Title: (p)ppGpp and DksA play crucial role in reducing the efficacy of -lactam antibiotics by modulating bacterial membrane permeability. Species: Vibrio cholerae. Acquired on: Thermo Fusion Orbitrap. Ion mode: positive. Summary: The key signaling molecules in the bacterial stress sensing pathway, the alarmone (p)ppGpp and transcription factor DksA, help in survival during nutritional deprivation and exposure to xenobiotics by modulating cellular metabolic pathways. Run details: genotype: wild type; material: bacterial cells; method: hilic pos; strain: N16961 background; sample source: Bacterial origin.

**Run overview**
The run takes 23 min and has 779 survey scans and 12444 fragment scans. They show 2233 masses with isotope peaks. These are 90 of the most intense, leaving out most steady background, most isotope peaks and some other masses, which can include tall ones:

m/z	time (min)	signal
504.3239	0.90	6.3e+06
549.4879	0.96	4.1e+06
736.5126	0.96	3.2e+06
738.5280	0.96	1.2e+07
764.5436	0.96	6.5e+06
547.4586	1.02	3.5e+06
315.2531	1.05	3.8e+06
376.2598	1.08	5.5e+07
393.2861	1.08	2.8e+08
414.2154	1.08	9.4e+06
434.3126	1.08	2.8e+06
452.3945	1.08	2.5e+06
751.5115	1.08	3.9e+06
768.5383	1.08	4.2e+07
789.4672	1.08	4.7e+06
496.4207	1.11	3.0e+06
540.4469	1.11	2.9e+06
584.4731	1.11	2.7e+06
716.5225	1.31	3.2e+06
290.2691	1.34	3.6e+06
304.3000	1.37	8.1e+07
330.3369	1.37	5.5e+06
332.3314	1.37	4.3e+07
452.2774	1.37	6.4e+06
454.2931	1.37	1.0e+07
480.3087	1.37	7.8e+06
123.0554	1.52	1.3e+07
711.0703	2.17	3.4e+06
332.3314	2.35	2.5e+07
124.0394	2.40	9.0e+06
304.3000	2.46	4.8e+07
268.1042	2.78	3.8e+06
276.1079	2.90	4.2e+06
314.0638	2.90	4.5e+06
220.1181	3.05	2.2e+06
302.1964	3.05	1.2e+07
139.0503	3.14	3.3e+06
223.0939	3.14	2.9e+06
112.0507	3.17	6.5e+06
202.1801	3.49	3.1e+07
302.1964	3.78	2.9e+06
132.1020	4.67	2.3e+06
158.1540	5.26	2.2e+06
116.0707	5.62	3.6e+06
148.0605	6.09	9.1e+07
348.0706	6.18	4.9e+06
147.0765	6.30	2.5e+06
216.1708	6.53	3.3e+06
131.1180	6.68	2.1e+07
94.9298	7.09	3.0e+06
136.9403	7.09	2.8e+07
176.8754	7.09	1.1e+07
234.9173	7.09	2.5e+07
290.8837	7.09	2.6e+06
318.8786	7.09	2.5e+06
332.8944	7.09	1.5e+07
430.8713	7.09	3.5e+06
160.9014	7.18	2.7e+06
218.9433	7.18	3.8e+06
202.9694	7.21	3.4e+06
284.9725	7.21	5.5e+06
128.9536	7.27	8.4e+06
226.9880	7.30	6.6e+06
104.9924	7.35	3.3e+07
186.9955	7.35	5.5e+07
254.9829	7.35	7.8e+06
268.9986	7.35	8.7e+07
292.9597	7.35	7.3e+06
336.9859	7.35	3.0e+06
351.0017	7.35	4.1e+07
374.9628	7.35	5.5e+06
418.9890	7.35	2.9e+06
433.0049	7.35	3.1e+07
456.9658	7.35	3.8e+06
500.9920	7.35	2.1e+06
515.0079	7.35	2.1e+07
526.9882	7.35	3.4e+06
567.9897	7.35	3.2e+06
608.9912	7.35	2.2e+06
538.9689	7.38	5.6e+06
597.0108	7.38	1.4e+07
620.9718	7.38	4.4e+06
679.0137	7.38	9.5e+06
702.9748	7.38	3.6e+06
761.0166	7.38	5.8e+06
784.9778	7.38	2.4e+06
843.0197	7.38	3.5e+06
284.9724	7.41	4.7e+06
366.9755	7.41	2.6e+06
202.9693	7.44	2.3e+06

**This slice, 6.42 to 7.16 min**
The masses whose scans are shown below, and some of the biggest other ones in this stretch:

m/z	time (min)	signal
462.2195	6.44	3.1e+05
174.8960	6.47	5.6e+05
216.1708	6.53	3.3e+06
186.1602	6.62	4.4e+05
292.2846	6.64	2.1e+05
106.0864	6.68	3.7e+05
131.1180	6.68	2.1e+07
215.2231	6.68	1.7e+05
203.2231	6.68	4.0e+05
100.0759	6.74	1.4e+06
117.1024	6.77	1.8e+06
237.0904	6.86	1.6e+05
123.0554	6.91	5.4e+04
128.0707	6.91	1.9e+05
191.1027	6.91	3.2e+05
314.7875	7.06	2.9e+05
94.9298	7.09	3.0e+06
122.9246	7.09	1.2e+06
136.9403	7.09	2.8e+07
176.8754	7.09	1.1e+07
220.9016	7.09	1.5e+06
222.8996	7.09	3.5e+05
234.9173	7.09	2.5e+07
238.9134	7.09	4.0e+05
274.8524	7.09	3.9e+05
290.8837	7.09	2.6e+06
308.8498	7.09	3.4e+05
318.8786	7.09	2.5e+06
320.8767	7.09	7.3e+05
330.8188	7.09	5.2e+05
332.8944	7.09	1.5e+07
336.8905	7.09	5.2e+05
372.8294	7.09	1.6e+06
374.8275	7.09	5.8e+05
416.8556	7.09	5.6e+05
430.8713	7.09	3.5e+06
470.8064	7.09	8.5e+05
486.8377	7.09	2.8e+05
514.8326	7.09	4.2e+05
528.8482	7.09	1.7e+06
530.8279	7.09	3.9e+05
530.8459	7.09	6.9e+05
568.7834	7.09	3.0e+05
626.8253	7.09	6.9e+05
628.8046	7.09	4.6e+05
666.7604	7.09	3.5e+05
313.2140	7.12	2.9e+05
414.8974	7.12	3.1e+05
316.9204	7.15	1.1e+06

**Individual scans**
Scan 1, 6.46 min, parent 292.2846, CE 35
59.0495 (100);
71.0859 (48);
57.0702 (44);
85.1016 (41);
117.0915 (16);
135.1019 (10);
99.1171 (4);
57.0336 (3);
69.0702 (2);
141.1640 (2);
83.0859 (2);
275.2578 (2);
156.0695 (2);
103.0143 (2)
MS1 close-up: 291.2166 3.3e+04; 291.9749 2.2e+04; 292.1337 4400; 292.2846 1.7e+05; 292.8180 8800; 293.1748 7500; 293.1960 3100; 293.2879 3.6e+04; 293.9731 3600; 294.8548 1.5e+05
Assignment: Likely formula C16H34O3 ([M+NH4]+, ion C16H38NO3+).
Fragment ions:
- 57.0702 C4H9+
- 59.0495 C3H7O+
- 71.0859 C5H11+
- 85.1016 C6H13+
- 117.0915 C6H13O2+
- 135.1019 C6H15O3+ (loss of C10H23N)

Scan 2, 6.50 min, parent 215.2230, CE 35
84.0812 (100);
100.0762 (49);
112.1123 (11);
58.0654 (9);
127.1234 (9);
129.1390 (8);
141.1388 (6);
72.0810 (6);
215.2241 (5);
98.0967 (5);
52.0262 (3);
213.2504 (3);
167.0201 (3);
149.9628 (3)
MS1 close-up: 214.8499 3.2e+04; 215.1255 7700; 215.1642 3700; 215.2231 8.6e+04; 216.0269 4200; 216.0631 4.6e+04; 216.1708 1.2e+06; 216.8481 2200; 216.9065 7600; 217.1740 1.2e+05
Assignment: Likely formula C11H26N4 ([M+H]+, ion C11H27N4+). Likely class: Organonitrogen compounds.
Fragment ions:
- 58.0654 C3H8N+ (loss of C8H19N3)
- 72.0810 C4H10N+ (loss of C7H17N3)
- 84.0812 C5H10N+ (loss of C6H17N3)
- 98.0967 C6H12N+ (loss of C5H15N3)
- 112.1123 C7H14N+ (loss of C4H13N3)
- 127.1234 C7H15N2+ (loss of C4H12N2)
- 129.1390 C7H17N2+ (loss of C4H10N2)
- 141.1388 C8H17N2+ (loss of C3H10N2)
- 215.2241 precursor

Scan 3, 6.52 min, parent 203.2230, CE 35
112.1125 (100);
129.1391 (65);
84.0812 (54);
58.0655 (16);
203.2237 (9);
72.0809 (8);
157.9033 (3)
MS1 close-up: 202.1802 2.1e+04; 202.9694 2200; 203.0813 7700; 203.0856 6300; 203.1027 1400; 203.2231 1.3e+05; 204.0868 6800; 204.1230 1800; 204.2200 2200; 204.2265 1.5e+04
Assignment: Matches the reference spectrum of Spermine. Formula C10H26N4, ion [M+H]+, structure NCCCNCCCCNCCCN.
Fragment ions:
- 58.0655 C3H8N+ (loss of C7H19N3)
- 72.0809 C4H10N+ (loss of C6H17N3)
- 84.0812 C5H10N+
- 129.1391 C7H17N2+ (loss of C3H10N2)
- 203.2237 precursor

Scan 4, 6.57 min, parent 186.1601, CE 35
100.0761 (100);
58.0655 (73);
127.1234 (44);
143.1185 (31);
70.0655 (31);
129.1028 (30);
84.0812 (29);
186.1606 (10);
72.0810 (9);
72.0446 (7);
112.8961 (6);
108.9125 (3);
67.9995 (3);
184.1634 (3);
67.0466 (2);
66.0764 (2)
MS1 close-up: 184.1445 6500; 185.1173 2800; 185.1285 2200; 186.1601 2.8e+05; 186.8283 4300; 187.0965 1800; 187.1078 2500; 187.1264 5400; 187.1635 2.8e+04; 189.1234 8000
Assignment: Likely formula C9H19N3O ([M+H]+, ion C9H20N3O+).
Fragment ions:
- 58.0655 C3H8N+ (loss of C6H12N2O)
- 70.0655 C4H8N+ (loss of C5H12N2O)
- 72.0446 C3H6NO+ (loss of C6H14N2)
- 72.0810 C4H10N+ (loss of C5H10N2O)
- 84.0812 C5H10N+ (loss of C4H10N2O)
- 100.0761 C5H10NO+ (loss of C4H10N2)
- 127.1234 C7H15N2+ (loss of C2H5NO)
- 129.1028 C6H13N2O+ (loss of C3H7N)
- 143.1185 C7H15N2O+ (loss of C2H5N)
- 186.1606 precursor

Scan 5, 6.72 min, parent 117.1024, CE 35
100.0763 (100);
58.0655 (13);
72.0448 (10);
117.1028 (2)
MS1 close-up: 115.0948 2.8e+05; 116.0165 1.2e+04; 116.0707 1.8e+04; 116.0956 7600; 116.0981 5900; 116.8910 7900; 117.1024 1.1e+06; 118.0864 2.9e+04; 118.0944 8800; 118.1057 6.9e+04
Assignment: Likely formula C5H12N2O ([M+H]+, ion C5H13N2O+). Likely class: Carboxylic acids and derivatives.
Structure candidates for C5H12N2O [M+H]+, most likely first:
- N-monoacetylalkane-alpha,omega-diamine, CC(=O)NCCCN, p=0.36
- N-(3-aminopropyl)-N-methylformamide, CN(C=O)CCCN, p=0.07
- not listed, p=0.57
Fragment ions:
- 58.0655 C3H8N+ (loss of C2H5NO)
- 72.0448 C3H6NO+ (loss of C2H7N)
- 100.0763 C5H10NO+ (loss of NH3)
- 117.1028 precursor

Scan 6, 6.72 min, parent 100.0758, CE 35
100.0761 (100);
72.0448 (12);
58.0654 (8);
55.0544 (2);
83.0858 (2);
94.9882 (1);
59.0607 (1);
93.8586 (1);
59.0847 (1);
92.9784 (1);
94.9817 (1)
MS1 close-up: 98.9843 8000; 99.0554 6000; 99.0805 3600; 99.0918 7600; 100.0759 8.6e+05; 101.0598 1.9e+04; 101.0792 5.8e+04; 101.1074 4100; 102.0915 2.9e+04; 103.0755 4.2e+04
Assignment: Comes out with scan 5, and the two masses fit one molecule, C5H12N2O, as [M+H]+ there and [M+H-NH3]+ here. That would make the ion C5H10NO+.
Fragment ions:
- 55.0544 C4H7+ (loss of CH3NO)
- 58.0654 C3H8N+ (loss of C2H2O)
- 72.0448 C3H6NO+ (loss of C2H4)
- 100.0761 precursor

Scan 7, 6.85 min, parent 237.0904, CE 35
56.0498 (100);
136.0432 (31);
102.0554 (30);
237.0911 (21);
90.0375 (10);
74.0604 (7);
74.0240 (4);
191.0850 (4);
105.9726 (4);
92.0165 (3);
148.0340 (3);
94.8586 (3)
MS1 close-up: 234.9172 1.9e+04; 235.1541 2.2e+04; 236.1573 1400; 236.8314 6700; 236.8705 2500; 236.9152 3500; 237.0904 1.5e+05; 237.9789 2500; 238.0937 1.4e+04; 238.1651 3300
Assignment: Likely formula C8H16N2O4S ([M+H]+, ion C8H17N2O4S+). Likely class: Carboxylic acids and derivatives.
Structure candidates for C8H16N2O4S [M+H]+, most likely first:
- homolanthionine, NC(CCSCCC(N)C(=O)O)C(=O)O, p=0.46
- not listed, p=0.54
Fragment ions:
- 56.0498 C3H6N+ (loss of C5H11NO4S)
- 74.0240 C2H4NO2+ (loss of C6H13NO2S)
- 74.0604 C3H8NO+ (loss of C5H9NO3S)
- 90.0375 C3H8NS+ (loss of C5H9NO4)
- 102.0554 C4H8NO2+ (loss of C4H9NO2S)
- 136.0432 C4H10NO2S+ (loss of C4H7NO2)
- 237.0911 precursor

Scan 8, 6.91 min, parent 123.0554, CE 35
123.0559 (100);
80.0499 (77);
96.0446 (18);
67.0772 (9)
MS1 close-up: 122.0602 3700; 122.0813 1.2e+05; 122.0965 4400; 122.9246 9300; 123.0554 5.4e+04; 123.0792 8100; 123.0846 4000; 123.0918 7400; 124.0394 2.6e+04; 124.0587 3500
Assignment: Likely formula C6H6N2O ([M+H]+, ion C6H7N2O+).
Structure candidates for C6H6N2O [M+H]+, most likely first:
- Nicotinamide, NC(=O)c1cccnc1, p=0.49
- Isonicotinamide, NC(=O)c1ccncc1, p=0.17
- not listed, p=0.34
Fragment ions:
- 80.0499 C5H6N+ (loss of HNCO)
- 96.0446 C5H6NO+ (loss of HCN)
- 123.0559 precursor

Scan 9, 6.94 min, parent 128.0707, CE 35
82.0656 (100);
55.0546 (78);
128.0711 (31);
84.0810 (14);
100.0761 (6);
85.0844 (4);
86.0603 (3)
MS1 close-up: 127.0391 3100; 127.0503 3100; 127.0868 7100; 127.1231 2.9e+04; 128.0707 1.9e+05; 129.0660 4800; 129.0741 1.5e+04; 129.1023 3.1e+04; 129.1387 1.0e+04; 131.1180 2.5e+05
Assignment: Composition C6H10NO2+; not identified further. Possibly formed in the source.
Fragment ions:
- 55.0546 C4H7+ (loss of C2H3NO2)
- 82.0656 C5H8N+ (loss of CH2O2)
- 84.0810 C5H10N+ (loss of CO2)
- 100.0761 C5H10NO+ (loss of CO)
- 128.0711 precursor

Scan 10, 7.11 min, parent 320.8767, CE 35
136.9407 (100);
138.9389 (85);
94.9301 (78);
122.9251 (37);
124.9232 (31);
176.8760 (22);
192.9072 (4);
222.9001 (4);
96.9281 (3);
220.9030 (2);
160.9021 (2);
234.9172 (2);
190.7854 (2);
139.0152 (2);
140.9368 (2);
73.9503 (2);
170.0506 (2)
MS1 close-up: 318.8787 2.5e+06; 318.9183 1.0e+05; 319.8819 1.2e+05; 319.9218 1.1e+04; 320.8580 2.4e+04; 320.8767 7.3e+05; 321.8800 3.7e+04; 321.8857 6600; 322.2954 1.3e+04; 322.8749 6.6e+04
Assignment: Likely inorganic or metal-containing ion.

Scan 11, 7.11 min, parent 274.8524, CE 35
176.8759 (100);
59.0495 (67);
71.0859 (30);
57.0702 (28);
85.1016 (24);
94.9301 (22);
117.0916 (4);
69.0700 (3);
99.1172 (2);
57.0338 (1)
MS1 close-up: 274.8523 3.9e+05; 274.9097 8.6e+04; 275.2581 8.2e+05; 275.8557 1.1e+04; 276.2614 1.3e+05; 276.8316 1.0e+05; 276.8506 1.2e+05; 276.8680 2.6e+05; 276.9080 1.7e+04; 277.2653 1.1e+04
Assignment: Precursor loses H3PO4 to 176.8759. By mass alone: 71.0859 C5H11+, 59.0495 C3H7O+, 57.0702 C4H9+. The spectrum may be mixed.

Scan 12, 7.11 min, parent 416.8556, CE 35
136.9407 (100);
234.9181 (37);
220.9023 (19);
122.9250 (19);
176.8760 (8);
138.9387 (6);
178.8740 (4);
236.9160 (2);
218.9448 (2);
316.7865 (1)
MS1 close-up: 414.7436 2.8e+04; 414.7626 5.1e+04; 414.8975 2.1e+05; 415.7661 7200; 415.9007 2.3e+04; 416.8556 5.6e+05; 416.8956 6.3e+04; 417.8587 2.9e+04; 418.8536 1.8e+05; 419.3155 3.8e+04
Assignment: Likely inorganic or metal-containing ion.

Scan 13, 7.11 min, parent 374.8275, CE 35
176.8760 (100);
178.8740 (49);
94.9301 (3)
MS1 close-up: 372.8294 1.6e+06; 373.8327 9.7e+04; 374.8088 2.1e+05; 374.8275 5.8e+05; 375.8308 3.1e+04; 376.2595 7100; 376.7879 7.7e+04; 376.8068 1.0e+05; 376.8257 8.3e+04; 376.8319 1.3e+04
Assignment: Likely inorganic or metal-containing ion. A better scan would help confirm this.

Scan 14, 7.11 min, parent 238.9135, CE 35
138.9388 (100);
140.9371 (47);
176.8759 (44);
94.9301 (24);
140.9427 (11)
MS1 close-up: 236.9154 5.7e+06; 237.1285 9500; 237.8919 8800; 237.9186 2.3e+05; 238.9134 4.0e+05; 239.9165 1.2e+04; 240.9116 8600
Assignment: Likely inorganic or metal-containing ion.

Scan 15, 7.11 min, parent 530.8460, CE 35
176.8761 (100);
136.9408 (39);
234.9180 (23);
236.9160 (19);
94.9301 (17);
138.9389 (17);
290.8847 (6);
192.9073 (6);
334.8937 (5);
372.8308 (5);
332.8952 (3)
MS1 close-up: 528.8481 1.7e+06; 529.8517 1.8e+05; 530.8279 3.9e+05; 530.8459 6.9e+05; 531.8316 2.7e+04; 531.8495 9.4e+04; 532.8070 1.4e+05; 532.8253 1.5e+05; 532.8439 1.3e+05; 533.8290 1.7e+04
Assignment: Likely inorganic or metal-containing ion.

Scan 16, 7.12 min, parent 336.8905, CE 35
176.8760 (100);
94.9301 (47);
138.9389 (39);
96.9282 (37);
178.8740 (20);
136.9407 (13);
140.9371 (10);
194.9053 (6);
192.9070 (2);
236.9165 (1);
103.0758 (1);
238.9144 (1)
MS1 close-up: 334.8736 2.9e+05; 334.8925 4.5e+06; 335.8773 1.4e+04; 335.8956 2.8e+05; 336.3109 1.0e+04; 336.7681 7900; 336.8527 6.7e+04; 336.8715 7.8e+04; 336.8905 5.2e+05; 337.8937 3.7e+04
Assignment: Likely inorganic or metal-containing ion.

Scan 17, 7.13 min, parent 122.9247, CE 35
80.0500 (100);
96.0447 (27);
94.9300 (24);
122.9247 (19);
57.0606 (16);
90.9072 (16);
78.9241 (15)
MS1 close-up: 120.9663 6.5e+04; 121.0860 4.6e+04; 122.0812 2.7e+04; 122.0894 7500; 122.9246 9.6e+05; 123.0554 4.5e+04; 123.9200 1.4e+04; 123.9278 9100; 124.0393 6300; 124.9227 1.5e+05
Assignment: Precursor loses CO to 94.9300.

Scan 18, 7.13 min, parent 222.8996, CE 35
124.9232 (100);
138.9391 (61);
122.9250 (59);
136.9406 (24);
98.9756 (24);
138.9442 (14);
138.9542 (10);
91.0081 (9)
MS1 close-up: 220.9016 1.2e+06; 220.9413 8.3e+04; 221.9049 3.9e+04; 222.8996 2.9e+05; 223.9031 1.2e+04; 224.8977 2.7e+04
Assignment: Likely inorganic or metal-containing ion.

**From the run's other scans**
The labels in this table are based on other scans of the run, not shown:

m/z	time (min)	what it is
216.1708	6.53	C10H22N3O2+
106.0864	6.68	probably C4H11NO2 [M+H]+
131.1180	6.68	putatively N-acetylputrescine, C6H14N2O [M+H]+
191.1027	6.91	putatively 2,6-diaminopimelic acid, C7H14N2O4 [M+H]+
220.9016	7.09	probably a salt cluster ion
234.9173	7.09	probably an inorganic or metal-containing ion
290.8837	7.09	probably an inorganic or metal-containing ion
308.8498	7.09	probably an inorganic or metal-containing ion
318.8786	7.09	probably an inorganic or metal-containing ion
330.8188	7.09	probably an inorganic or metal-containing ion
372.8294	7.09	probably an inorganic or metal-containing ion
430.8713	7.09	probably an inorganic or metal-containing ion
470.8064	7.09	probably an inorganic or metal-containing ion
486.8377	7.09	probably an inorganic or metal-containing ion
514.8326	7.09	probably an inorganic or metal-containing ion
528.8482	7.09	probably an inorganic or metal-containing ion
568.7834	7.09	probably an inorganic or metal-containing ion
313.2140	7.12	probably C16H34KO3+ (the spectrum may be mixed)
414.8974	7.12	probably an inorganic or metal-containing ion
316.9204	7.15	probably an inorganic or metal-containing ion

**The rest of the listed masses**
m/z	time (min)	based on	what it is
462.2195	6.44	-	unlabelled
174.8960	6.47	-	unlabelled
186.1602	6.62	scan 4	probably C9H19N3O [M+H]+
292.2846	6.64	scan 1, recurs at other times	probably C16H34O3 [M+NH4]+ (perhaps background, or a peak's tail)
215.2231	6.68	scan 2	probably C11H26N4 [M+H]+
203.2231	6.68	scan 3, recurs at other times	putatively Spermine, C10H26N4 [M+H]+ (perhaps background, or a peak's tail)
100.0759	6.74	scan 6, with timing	probably [M+H-NH3]+ of the molecule that gives 117.1024 (C5H12N2O)
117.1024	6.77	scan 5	probably C5H12N2O [M+H]+
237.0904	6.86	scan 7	probably C8H16N2O4S [M+H]+
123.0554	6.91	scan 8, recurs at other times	probably C6H6N2O [M+H]+ (perhaps background, or a peak's tail)
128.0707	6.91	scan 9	C6H10NO2+
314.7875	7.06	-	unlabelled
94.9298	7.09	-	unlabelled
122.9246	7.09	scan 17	unlabelled
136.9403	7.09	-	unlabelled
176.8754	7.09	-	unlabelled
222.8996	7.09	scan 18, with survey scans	probably an isotope peak of 220.9016
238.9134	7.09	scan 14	probably an inorganic or metal-containing ion
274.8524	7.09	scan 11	unlabelled
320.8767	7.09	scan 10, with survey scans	probably an isotope peak of 318.8786
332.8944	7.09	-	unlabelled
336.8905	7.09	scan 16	probably an inorganic or metal-containing ion
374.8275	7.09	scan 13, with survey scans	probably an isotope peak of 372.8294
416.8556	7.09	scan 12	probably an inorganic or metal-containing ion
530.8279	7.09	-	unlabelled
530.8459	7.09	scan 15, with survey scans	probably an isotope peak of 528.8482
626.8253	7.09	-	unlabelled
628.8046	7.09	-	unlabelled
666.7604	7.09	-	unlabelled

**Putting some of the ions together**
- At 6.77 min, 2 masses probably come from one molecule, C5H12N2O: 117.1024 [M+H]+ and 100.0759 [M+H-NH3]+.